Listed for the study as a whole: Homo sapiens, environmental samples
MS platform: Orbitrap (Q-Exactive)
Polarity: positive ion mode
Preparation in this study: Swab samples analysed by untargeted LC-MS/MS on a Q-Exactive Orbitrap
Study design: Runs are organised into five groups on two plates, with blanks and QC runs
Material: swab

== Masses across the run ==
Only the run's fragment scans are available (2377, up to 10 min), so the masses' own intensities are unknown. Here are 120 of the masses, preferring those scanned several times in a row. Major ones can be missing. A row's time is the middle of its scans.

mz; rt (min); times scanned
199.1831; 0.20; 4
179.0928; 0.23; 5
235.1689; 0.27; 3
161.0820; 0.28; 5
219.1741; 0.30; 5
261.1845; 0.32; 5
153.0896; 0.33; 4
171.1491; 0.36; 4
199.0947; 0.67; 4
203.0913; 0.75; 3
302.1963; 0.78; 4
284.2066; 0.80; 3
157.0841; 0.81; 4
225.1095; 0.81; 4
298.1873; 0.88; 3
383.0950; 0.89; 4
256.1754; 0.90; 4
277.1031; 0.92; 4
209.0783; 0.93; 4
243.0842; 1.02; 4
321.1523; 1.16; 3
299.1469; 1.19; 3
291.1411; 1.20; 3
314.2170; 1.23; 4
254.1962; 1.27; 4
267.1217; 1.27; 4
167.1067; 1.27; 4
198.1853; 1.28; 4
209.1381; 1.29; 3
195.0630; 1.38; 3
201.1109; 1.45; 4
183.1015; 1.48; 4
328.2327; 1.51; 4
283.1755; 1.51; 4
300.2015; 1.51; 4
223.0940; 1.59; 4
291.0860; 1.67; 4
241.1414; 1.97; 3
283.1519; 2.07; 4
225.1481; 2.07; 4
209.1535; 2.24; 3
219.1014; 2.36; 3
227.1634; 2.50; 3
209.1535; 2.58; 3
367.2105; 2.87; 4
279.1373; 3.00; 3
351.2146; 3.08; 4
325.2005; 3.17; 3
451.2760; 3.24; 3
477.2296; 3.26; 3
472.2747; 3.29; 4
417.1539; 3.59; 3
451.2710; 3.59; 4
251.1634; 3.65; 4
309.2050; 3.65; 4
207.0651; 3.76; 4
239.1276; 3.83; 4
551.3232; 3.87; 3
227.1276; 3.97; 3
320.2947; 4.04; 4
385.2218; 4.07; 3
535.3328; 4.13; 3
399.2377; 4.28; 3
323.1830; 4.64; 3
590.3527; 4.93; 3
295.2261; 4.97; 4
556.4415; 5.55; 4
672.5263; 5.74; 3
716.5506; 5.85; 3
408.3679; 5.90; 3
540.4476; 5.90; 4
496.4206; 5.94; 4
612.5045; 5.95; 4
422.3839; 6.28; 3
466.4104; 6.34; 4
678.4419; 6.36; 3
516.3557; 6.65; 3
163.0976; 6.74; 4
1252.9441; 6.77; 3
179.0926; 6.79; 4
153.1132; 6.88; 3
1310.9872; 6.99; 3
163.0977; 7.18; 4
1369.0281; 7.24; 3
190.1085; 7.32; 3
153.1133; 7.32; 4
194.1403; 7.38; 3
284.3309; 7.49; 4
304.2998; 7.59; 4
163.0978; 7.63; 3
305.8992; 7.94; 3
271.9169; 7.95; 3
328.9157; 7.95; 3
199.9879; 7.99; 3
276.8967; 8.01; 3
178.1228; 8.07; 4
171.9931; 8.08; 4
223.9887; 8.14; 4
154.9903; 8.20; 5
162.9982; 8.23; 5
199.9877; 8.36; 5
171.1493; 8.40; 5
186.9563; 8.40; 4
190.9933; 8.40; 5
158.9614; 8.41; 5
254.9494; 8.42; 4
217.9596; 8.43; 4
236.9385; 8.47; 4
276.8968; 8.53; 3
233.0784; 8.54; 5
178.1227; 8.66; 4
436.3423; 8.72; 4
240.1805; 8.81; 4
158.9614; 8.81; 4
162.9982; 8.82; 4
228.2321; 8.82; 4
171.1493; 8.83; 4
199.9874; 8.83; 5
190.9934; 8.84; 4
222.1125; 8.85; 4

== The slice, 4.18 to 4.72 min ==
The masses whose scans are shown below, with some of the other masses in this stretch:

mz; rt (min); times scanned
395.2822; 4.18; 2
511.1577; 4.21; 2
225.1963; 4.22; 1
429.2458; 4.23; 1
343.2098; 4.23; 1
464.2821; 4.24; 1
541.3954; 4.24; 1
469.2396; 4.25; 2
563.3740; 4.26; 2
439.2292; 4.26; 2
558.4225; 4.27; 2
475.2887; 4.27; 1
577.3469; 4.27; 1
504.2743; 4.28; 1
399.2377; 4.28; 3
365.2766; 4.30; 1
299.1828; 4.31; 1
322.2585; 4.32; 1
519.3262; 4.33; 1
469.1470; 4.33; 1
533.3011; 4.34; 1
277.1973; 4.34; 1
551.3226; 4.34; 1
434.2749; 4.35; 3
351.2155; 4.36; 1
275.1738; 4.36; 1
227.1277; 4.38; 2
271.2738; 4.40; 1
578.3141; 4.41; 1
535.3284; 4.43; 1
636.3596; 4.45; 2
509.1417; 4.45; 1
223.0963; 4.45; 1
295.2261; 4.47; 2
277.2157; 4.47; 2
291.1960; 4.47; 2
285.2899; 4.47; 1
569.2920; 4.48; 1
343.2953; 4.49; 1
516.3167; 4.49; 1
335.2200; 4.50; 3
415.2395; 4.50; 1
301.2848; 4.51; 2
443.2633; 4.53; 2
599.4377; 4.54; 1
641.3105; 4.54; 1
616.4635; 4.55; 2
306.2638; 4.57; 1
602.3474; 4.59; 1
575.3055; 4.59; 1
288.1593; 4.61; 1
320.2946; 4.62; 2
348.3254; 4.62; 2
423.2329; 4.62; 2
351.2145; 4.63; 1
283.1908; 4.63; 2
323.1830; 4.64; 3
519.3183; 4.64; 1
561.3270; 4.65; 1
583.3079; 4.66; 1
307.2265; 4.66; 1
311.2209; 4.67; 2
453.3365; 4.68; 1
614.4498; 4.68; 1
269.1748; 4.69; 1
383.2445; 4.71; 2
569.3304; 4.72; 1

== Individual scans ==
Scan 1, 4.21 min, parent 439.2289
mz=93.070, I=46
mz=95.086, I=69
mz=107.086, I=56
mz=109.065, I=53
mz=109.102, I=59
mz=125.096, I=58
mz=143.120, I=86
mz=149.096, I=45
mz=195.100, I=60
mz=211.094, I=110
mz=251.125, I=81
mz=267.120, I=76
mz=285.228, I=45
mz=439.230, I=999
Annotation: Likely formula C21H36O8 ([M+Na]+, ion C21H36NaO8+).
Fragment ions:
m/z 93.070 C7H9+
m/z 95.086 C7H11+
m/z 107.086 C8H11+
m/z 109.065 C7H9O+
m/z 109.102 C8H13+
m/z 125.096 C8H13O+
m/z 149.096 C10H13O+
m/z 195.100 C9H16NaO3+
m/z 211.094 C9H16NaO4+
m/z 251.125 C12H20NaO4+ (C9H16O4 lost)
m/z 267.120 C12H20NaO5+ (C9H16O3 lost)
m/z 439.230 C21H36NaO8+ precursor

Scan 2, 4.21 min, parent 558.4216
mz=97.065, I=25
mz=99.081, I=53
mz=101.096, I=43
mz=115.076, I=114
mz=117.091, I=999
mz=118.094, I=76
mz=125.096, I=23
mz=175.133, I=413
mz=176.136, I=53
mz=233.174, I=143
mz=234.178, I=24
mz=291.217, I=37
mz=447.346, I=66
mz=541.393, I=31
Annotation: [M+NH4]+ of C27H56O10; best candidate, uncertain: PPG (9), CC(O)COC(C)COC(C)COC(C)COC(C)COC(C)COC(C)COC(C)COC(C)CO.
Fragment ions:
m/z 99.081 C6H11O+
m/z 101.096 C6H13O+
m/z 115.076 C6H11O2+
m/z 117.091 C6H13O2+
m/z 175.133 C9H19O3+
m/z 233.174 C12H25O4+
Candidates for C27H56O10 [M+NH4]+, with the chance of each:
PPG (9), CC(O)COC(C)COC(C)COC(C)COC(C)COC(C)COC(C)COC(C)COC(C)CO, p=0.66
none of these, p=0.34

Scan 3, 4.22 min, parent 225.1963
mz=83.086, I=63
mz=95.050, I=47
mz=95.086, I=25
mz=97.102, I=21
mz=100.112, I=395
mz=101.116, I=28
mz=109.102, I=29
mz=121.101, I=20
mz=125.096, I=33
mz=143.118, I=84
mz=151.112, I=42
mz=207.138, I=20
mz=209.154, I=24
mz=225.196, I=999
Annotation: [M+H]+ of C13H24N2O, probably Dicyclohexylurea, O=C(NC1CCCCC1)NC1CCCCC1.
Fragment ions:
m/z 83.086 C6H11+ (piece *C1CCCCC1)
m/z 95.050 C6H7O+ (C7H18N2 lost)
m/z 95.086 C7H11+ (C6H14N2O lost)
m/z 97.102 C7H13+ (C6H12N2O lost)
m/z 100.112 C6H14N+ (piece *NC1CCCCC1)
m/z 109.102 C8H13+ (C5H12N2O lost)
m/z 121.101 C9H13+ (C4H12N2O lost)
m/z 125.096 C8H13O+ (C5H12N2 lost)
m/z 143.118 C7H15N2O+ (piece *NC(=O)NC1CCCCC1)
m/z 151.112 C10H15O+ (C3H10N2 lost)
m/z 225.196 C13H25N2O+ precursor
Candidates for C13H24N2O [M+H]+, with the chance of each:
Dicyclohexylurea, O=C(NC1CCCCC1)NC1CCCCC1, p=0.79
none of these, p=0.21

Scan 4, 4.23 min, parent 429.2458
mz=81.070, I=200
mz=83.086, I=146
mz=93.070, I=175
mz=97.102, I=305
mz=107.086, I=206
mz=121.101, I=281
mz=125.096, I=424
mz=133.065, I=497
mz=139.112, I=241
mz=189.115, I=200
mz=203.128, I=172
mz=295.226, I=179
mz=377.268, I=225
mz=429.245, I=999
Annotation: By mass alone: 139.112 C9H15O+, 125.096 C8H13O+, 121.101 C9H13+, 107.086 C8H11+, 97.102 C7H13+, 93.070 C7H9+, 83.086 C6H11+, 81.070 C6H9+. Formula candidates: C22H37O8+ 0.50. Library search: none.

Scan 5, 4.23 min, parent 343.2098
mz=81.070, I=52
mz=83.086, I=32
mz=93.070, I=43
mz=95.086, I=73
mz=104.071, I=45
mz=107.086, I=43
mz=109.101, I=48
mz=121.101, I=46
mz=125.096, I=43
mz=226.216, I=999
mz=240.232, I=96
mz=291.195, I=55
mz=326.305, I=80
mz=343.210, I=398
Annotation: Ion formula probably C18H31O6+. This ion alone may not settle the call. Some main peaks are unassigned, so the spectrum may be mixed.

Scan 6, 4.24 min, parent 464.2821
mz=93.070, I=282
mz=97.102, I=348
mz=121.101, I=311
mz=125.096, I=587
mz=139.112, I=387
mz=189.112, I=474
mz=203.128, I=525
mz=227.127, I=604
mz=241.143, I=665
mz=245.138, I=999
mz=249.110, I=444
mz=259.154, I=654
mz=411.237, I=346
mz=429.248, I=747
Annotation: Ion formula probably C22H42NO9+.
Fragment ions:
m/z 93.070 C7H9+
m/z 97.102 C7H13+
m/z 121.101 C9H13+
m/z 125.096 C8H13O+
m/z 139.112 C9H15O+
m/z 189.112 C9H17O4+
m/z 203.128 C10H19O4+
m/z 227.127 C12H19O4+
m/z 241.143 C13H21O4+
m/z 245.138 C12H21O5+
m/z 259.154 C13H23O5+
m/z 411.237 C22H35O7+ (2 H2O + NH3 lost)
m/z 429.248 C22H37O8+ (H2O + NH3 lost)

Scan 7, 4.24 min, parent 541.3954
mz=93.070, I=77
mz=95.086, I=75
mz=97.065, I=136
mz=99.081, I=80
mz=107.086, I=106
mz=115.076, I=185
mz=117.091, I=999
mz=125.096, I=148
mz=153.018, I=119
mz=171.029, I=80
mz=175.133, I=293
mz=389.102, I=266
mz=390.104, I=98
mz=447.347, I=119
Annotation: Comes out with scan 2, and the two masses fit one molecule, C27H56O10, as [M+NH4]+ there and [M+H]+ here. [M+H]+ of C27H56O10; a weak lead is PPG (9), CC(O)COC(C)COC(C)COC(C)COC(C)COC(C)COC(C)COC(C)COC(C)CO or something close to it.
Fragment ions:
m/z 93.070 C7H9+
m/z 95.086 C7H11+
m/z 97.065 C6H9O+
m/z 99.081 C6H11O+
m/z 107.086 C8H11+
m/z 115.076 C6H11O2+
m/z 117.091 C6H13O2+
m/z 125.096 C8H13O+
m/z 153.018 C7H5O4+
m/z 171.029 C7H7O5+
m/z 175.133 C9H19O3+
Candidates for C27H56O10 [M+H]+, with the chance of each:
PPG (9), CC(O)COC(C)COC(C)COC(C)COC(C)COC(C)COC(C)COC(C)COC(C)CO, p=0.32
none of these, p=0.68

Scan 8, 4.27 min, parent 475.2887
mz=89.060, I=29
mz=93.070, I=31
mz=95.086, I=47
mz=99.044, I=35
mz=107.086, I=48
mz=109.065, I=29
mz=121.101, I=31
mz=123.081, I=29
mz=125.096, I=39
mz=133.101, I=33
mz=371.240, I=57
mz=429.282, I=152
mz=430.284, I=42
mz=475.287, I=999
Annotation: Ion formula probably C28H43O4S+. A better scan would help confirm this.
Fragment ions:
m/z 93.070 C7H9+
m/z 95.086 C7H11+
m/z 99.044 C5H7O2+
m/z 107.086 C8H11+
m/z 109.065 C7H9O+
m/z 121.101 C9H13+
m/z 123.081 C8H11O+
m/z 125.096 C8H13O+
m/z 133.101 C10H13+
m/z 371.240 C24H35OS+ (C4H8O3 lost)
m/z 429.282 C27H41O2S+ (CH2O2 lost)
m/z 475.287 C28H43O4S+ precursor
Candidates for C28H42O4S [M+H]+, with the chance of each:
CSC(=O)CCC1(C)C(C)CCC2(C)C3CCC4(C)CCC(C)(C(=O)O)CC4C3=CC(=O)C12, p=0.10
none of these, p=0.90

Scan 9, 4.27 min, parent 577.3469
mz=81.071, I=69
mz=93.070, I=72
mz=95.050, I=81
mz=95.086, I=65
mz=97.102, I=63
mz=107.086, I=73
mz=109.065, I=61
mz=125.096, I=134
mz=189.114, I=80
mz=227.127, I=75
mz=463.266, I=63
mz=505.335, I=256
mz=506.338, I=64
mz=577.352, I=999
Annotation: By mass alone: 125.096 C8H13O+, 109.065 C7H9O+, 107.086 C8H11+, 97.102 C7H13+, 95.086 C7H11+, 95.050 C6H7O+, 93.070 C7H9+, 81.071 C6H9+. Formula: undetermined. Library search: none.

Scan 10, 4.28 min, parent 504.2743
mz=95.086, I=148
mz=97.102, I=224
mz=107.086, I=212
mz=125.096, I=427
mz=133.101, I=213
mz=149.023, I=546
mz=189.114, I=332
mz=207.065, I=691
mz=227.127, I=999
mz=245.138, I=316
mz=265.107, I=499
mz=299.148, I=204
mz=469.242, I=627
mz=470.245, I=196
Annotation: By mass alone: 133.101 C10H13+, 125.096 C8H13O+, 107.086 C8H11+, 97.102 C7H13+, 95.086 C7H11+. Formula: undetermined. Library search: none.

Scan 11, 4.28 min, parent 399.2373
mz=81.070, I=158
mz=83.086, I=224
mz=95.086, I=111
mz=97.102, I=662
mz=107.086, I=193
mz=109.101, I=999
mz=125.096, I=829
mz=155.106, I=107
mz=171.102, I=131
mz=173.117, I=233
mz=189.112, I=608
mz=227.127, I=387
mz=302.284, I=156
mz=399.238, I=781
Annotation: Appears at about the same time as scan 1, and together they fit one molecule, C21H36O8, as [M+Na]+ there and [M+H-H2O]+ here. The ion is then C21H35O7+.
Fragment ions:
m/z 81.070 C6H9+
m/z 83.086 C6H11+
m/z 95.086 C7H11+
m/z 97.102 C7H13+
m/z 107.086 C8H11+
m/z 109.101 C8H13+
m/z 125.096 C8H13O+
m/z 155.106 C9H15O2+
m/z 171.102 C9H15O3+
m/z 173.117 C9H17O3+
m/z 189.112 C9H17O4+
m/z 227.127 C12H19O4+ (C9H16O3 lost)
m/z 399.238 C21H35O7+ precursor

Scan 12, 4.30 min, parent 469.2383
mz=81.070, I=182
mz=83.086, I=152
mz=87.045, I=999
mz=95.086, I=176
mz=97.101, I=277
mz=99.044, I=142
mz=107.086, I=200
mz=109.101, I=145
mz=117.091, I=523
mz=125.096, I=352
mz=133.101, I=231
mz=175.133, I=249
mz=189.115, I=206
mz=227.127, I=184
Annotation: Likely formula C22H38O9 ([M+Na]+, ion C22H38NaO9+). A better scan would help confirm this.
Fragment ions:
m/z 81.070 C6H9+
m/z 83.086 C6H11+
m/z 87.045 C4H7O2+
m/z 95.086 C7H11+
m/z 97.101 C7H13+
m/z 99.044 C5H7O2+
m/z 107.086 C8H11+
m/z 109.101 C8H13+
m/z 117.091 C6H13O2+
m/z 125.096 C8H13O+
m/z 133.101 C10H13+
m/z 175.133 C9H19O3+
m/z 227.127 C12H19O4+

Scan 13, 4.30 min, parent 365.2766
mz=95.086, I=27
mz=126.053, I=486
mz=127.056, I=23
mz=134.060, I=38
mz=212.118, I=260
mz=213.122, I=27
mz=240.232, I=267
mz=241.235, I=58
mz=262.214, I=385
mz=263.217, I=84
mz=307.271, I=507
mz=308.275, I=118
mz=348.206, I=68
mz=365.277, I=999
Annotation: [M+Na]+ of C19H38N2O3; probably Lauramidopropyl betaine, CCCCCCCCCCCC(=O)NCCC[N+](C)(C)CC(=O)[O-] or a near isomer.
Fragment ions:
m/z 95.086 C7H11+
m/z 126.053 C4H9NNaO2+
m/z 134.060 C8H8NO+
m/z 240.232 C15H30NO+ (C4H8NNaO2 lost)
m/z 262.214 C15H29NNaO+ (C4H9NO2 lost)
m/z 307.271 C17H36N2NaO+ (C2H2O2 lost)
m/z 365.277 C19H38N2NaO3+ precursor

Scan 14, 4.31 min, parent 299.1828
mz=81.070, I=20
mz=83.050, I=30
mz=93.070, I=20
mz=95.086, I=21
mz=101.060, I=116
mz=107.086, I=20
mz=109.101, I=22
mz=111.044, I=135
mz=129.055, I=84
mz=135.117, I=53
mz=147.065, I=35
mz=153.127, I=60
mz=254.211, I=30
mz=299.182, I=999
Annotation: By mass alone: 135.117 C10H15+, 109.101 C8H13+, 107.086 C8H11+, 101.060 C5H9O2+, 95.086 C7H11+, 93.070 C7H9+, 83.050 C5H7O+, 81.070 C6H9+. Formula: undetermined. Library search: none.

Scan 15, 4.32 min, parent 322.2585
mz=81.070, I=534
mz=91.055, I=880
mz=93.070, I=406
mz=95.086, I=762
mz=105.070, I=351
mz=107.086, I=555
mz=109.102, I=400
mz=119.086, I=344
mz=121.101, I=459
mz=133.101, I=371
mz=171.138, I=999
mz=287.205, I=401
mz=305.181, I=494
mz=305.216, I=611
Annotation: Ion formula probably C16H36NO5+. A better scan would help confirm this.
Fragment ions:
m/z 81.070 C6H9+
m/z 91.055 C7H7+
m/z 93.070 C7H9+
m/z 95.086 C7H11+
m/z 105.070 C8H9+
m/z 107.086 C8H11+
m/z 109.102 C8H13+
m/z 119.086 C9H11+
m/z 121.101 C9H13+
m/z 133.101 C10H13+
m/z 171.138 C10H19O2+

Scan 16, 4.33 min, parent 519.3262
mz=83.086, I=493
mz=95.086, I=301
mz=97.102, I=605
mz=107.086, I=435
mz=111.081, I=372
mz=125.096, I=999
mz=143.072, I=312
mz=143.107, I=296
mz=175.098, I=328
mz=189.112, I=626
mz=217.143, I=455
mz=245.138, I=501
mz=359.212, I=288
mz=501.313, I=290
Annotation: Ion formula probably C25H47N2O9+. This ion alone may not settle the call.
Fragment ions:
m/z 83.086 C6H11+
m/z 95.086 C7H11+
m/z 97.102 C7H13+
m/z 107.086 C8H11+
m/z 111.081 C7H11O+
m/z 125.096 C8H13O+
m/z 143.107 C8H15O2+
m/z 175.098 C11H13NO+•
m/z 189.112 C9H17O4+
m/z 217.143 C11H21O4+
m/z 245.138 C12H21O5+

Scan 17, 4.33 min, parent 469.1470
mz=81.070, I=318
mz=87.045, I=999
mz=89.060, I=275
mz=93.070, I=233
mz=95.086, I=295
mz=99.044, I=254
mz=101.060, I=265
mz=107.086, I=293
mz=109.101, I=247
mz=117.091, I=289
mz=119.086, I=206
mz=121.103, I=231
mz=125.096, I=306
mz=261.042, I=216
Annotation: By mass alone: 125.096 C8H13O+, 119.086 C9H11+, 117.091 C6H13O2+, 109.101 C8H13+, 107.086 C8H11+, 101.060 C5H9O2+, 99.044 C5H7O2+, 95.086 C7H11+, 93.070 C7H9+, 89.060 C4H9O2+, 87.045 C4H7O2+, 81.070 C6H9+. Commonly read as 89.060 (polyethylene glycol unit), though other structures fit. Formula: undetermined. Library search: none. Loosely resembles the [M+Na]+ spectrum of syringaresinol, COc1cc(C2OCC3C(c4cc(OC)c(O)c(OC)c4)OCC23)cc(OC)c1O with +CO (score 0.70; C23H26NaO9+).

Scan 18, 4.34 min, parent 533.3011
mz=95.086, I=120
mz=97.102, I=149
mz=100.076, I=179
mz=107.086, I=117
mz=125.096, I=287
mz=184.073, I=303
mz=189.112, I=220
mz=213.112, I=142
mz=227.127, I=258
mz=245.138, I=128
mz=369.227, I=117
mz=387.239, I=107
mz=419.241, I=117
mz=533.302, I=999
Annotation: By mass alone: 125.096 C8H13O+, 107.086 C8H11+, 100.076 C5H10NO+, 97.102 C7H13+, 95.086 C7H11+. Formula: undetermined. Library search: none.

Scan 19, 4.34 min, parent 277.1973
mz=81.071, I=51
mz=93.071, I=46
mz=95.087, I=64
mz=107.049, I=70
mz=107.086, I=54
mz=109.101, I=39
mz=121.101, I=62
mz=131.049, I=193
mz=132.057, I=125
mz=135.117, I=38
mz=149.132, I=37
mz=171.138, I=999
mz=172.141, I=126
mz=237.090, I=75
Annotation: By mass alone: 121.101 C9H13+, 107.086 C8H11+. Formula: undetermined. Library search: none.

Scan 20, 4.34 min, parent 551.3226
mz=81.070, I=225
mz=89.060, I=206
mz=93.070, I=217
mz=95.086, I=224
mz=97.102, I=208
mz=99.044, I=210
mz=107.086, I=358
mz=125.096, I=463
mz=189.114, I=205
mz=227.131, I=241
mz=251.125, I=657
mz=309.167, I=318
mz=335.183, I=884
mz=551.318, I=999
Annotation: By mass alone: 125.096 C8H13O+, 107.086 C8H11+, 99.044 C5H7O2+, 97.102 C7H13+, 95.086 C7H11+, 93.070 C7H9+, 89.060 C4H9O2+, 81.070 C6H9+. Commonly read as 89.060 (polyethylene glycol unit), though other structures fit. Formula: undetermined. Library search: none.

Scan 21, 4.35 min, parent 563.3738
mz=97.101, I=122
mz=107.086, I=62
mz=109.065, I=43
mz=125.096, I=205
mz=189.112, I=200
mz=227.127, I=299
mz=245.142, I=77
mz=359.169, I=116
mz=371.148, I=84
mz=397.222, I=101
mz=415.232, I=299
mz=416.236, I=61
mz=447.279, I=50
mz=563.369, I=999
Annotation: By mass alone: 125.096 C8H13O+, 109.065 C7H9O+, 107.086 C8H11+, 97.101 C7H13+. Formula: undetermined. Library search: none.

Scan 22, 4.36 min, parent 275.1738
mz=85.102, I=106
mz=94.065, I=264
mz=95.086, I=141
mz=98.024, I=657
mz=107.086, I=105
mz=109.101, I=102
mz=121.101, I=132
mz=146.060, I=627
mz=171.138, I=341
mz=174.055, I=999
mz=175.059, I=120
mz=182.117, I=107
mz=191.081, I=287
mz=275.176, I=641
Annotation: Likely formula C16H22N2O2 ([M+H]+, ion C16H23N2O2+).
Fragment ions:
m/z 85.102 C6H13+ (C10H10N2O2 lost)
m/z 94.065 C6H8N+ (C10H15NO2 lost)
m/z 95.086 C7H11+ (C9H12N2O2 lost)
m/z 98.024 C4H4NO2+ (C12H19N lost)
m/z 107.086 C8H11+ (C8H12N2O2 lost)
m/z 109.101 C8H13+ (C8H10N2O2 lost)
m/z 121.101 C9H13+ (C7H10N2O2 lost)
m/z 146.060 C9H8NO+ (C7H15NO lost)
m/z 171.138 C10H19O2+ (C6H4N2 lost)
m/z 174.055 C10H8NO2+ (C6H15N lost)
m/z 182.117 C10H16NO2+ (C6H7N lost)
m/z 191.081 C10H11N2O2+ (C6H12 lost)
m/z 275.176 C16H23N2O2+ precursor

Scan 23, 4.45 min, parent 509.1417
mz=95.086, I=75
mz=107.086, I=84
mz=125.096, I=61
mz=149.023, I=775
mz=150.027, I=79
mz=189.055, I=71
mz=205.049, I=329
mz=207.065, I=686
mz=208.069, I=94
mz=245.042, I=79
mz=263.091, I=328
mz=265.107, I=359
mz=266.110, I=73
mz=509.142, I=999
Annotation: By mass alone: 125.096 C8H13O+, 107.086 C8H11+, 95.086 C7H11+. Formula: undetermined. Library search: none.

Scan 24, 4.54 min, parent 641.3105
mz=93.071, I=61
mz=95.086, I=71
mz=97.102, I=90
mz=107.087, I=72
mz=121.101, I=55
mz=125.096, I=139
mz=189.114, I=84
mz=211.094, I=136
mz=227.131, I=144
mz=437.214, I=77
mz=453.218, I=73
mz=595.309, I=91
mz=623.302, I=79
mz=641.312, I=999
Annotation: Best formula C36H44F3N2O3P as [M+H]+; not identified further.
Fragment ions:
m/z 95.086 C7H11+
m/z 97.102 C7H13+
m/z 121.101 C9H13+
m/z 641.312 C36H45F3N2O3P+ precursor

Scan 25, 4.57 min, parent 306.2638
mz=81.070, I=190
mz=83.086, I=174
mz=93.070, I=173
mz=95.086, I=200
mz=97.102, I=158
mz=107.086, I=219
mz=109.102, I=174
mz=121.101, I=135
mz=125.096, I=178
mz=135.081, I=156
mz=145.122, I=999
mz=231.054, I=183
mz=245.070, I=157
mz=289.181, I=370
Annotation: Ion formula C16H36NO4+; adduct and structure open. This ion alone may not settle the call.
Fragment ions:
m/z 81.070 C6H9+
m/z 83.086 C6H11+
m/z 93.070 C7H9+
m/z 95.086 C7H11+
m/z 97.102 C7H13+
m/z 107.086 C8H11+
m/z 109.102 C8H13+
m/z 121.101 C9H13+
m/z 125.096 C8H13O+
m/z 135.081 C9H11O+
m/z 145.122 C8H17O2+ (C8H19NO2 lost)

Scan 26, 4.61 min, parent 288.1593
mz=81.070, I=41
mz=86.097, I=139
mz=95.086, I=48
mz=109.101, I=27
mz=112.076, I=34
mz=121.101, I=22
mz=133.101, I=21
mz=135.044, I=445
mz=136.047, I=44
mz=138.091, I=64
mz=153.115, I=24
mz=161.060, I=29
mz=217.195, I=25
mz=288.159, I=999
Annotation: Tentative: Piperanine (C17H21NO3, [M+H]+), O=C(C=CCCc1ccc2c(c1)OCO2)N1CCCCC1, or a close isomer.
Fragment ions:
m/z 86.097 C5H12N+
m/z 112.076 C6H10NO+ (C11H12O2 lost)
m/z 135.044 C8H7O2+ (C9H15NO lost)
m/z 138.091 C8H12NO+ (C9H10O2 lost)
m/z 161.060 C10H9O2+ (C7H13NO lost)
m/z 288.159 C17H22NO3+ precursor

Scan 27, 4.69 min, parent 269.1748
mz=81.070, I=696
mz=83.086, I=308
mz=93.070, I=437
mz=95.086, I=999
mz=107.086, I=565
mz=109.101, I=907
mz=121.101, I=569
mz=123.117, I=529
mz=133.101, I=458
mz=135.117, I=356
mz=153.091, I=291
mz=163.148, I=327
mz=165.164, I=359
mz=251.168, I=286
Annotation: Ion formula C15H25O4+; adduct and structure open.
Fragment ions:
m/z 81.070 C6H9+ (C9H16O4 lost)
m/z 83.086 C6H11+ (C9H14O4 lost)
m/z 93.070 C7H9+ (C8H16O4 lost)
m/z 95.086 C7H11+ (C8H14O4 lost)
m/z 107.086 C8H11+ (C7H14O4 lost)
m/z 109.101 C8H13+ (C7H12O4 lost)
m/z 121.101 C9H13+ (C6H12O4 lost)
m/z 123.117 C9H15+ (C6H10O4 lost)
m/z 133.101 C10H13+ (C5H12O4 lost)
m/z 135.117 C10H15+ (C5H10O4 lost)
m/z 153.091 C9H13O2+ (C6H12O2 lost)
m/z 163.148 C12H19+ (C3H6O4 lost)
m/z 165.164 C12H21+ (C3H4O4 lost)

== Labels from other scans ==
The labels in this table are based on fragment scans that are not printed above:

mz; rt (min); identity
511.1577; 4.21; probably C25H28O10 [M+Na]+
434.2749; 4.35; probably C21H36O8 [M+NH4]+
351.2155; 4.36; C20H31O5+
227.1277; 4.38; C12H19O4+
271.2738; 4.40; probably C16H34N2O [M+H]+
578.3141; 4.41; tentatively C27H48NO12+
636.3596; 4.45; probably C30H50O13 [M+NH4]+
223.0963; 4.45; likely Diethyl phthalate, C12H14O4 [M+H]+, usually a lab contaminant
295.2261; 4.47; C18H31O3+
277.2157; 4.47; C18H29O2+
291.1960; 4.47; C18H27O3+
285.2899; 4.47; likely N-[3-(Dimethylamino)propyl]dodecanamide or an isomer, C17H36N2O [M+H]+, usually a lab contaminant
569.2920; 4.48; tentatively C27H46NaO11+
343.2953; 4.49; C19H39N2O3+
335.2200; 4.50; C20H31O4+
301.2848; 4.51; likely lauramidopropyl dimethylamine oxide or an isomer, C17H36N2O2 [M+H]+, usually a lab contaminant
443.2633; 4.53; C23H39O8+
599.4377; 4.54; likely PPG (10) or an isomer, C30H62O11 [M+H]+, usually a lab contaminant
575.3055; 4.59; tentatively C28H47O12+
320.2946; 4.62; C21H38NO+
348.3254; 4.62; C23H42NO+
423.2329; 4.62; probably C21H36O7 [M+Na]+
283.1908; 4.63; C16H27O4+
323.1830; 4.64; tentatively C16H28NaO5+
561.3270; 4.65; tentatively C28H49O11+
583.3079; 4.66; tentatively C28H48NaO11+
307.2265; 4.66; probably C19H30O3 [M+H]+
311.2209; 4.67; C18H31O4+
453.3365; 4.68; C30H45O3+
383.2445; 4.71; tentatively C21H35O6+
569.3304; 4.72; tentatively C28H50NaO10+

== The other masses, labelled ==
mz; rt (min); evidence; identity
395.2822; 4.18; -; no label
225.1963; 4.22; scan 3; likely Dicyclohexylurea, C13H24N2O [M+H]+, usually a lab contaminant
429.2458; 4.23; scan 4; no label
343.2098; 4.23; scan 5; tentatively C18H31O6+ (the spectrum may be mixed)
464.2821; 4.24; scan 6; tentatively C22H42NO9+
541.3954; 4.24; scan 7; tentatively PPG (9) or an isomer, C27H56O10 [M+H]+, usually a lab contaminant
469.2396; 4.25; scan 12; probably C22H38O9 [M+Na]+
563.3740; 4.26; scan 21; no label
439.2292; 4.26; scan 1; probably C21H36O8 [M+Na]+
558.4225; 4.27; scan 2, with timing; probably [M+NH4]+ of the molecule that gives 541.3954 (tentatively PPG (9) or an isomer), usually a lab contaminant
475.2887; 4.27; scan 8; tentatively C28H43O4S+
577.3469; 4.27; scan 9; no label
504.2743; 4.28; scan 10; no label
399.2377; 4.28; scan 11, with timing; probably [M+H-H2O]+ of the molecule that gives 439.2292 (C21H36O8)
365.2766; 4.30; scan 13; likely Lauramidopropyl betaine or an isomer, C19H38N2O3 [M+Na]+, usually a lab contaminant
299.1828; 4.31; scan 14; no label
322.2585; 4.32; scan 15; tentatively C16H36NO5+
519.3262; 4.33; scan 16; tentatively C25H47N2O9+
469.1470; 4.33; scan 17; no label
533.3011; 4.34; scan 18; no label
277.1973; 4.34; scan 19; no label
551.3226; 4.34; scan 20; no label
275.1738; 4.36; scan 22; probably C16H22N2O2 [M+H]+
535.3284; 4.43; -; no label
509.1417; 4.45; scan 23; no label
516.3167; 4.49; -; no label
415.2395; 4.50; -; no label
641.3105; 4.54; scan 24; probably C36H44F3N2O3P [M+H]+
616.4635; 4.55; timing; probably [M+NH4]+ of the molecule that gives 599.4377 (likely PPG (10) or an isomer), usually a lab contaminant
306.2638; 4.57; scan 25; probably C16H36NO4+
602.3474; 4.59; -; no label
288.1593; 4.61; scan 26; tentatively Piperanine or an isomer, C17H21NO3 [M+H]+
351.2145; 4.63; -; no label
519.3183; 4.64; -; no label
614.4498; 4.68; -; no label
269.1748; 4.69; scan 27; C15H25O4+

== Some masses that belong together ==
- At 4.24 min, 2 masses probably come from one molecule, tentatively PPG (9) or an isomer (C27H56O10), usually a lab contaminant: 541.3954 [M+H]+ and 558.4225 [M+NH4]+.
- At 4.26 min, 2 masses probably come from one molecule, C21H36O8: 439.2292 [M+Na]+ and 399.2377 [M+H-H2O]+.
- At 4.54 min, 2 masses probably come from one molecule, likely PPG (10) or an isomer (C30H62O11), usually a lab contaminant: 599.4377 [M+H]+ and 616.4635 [M+NH4]+.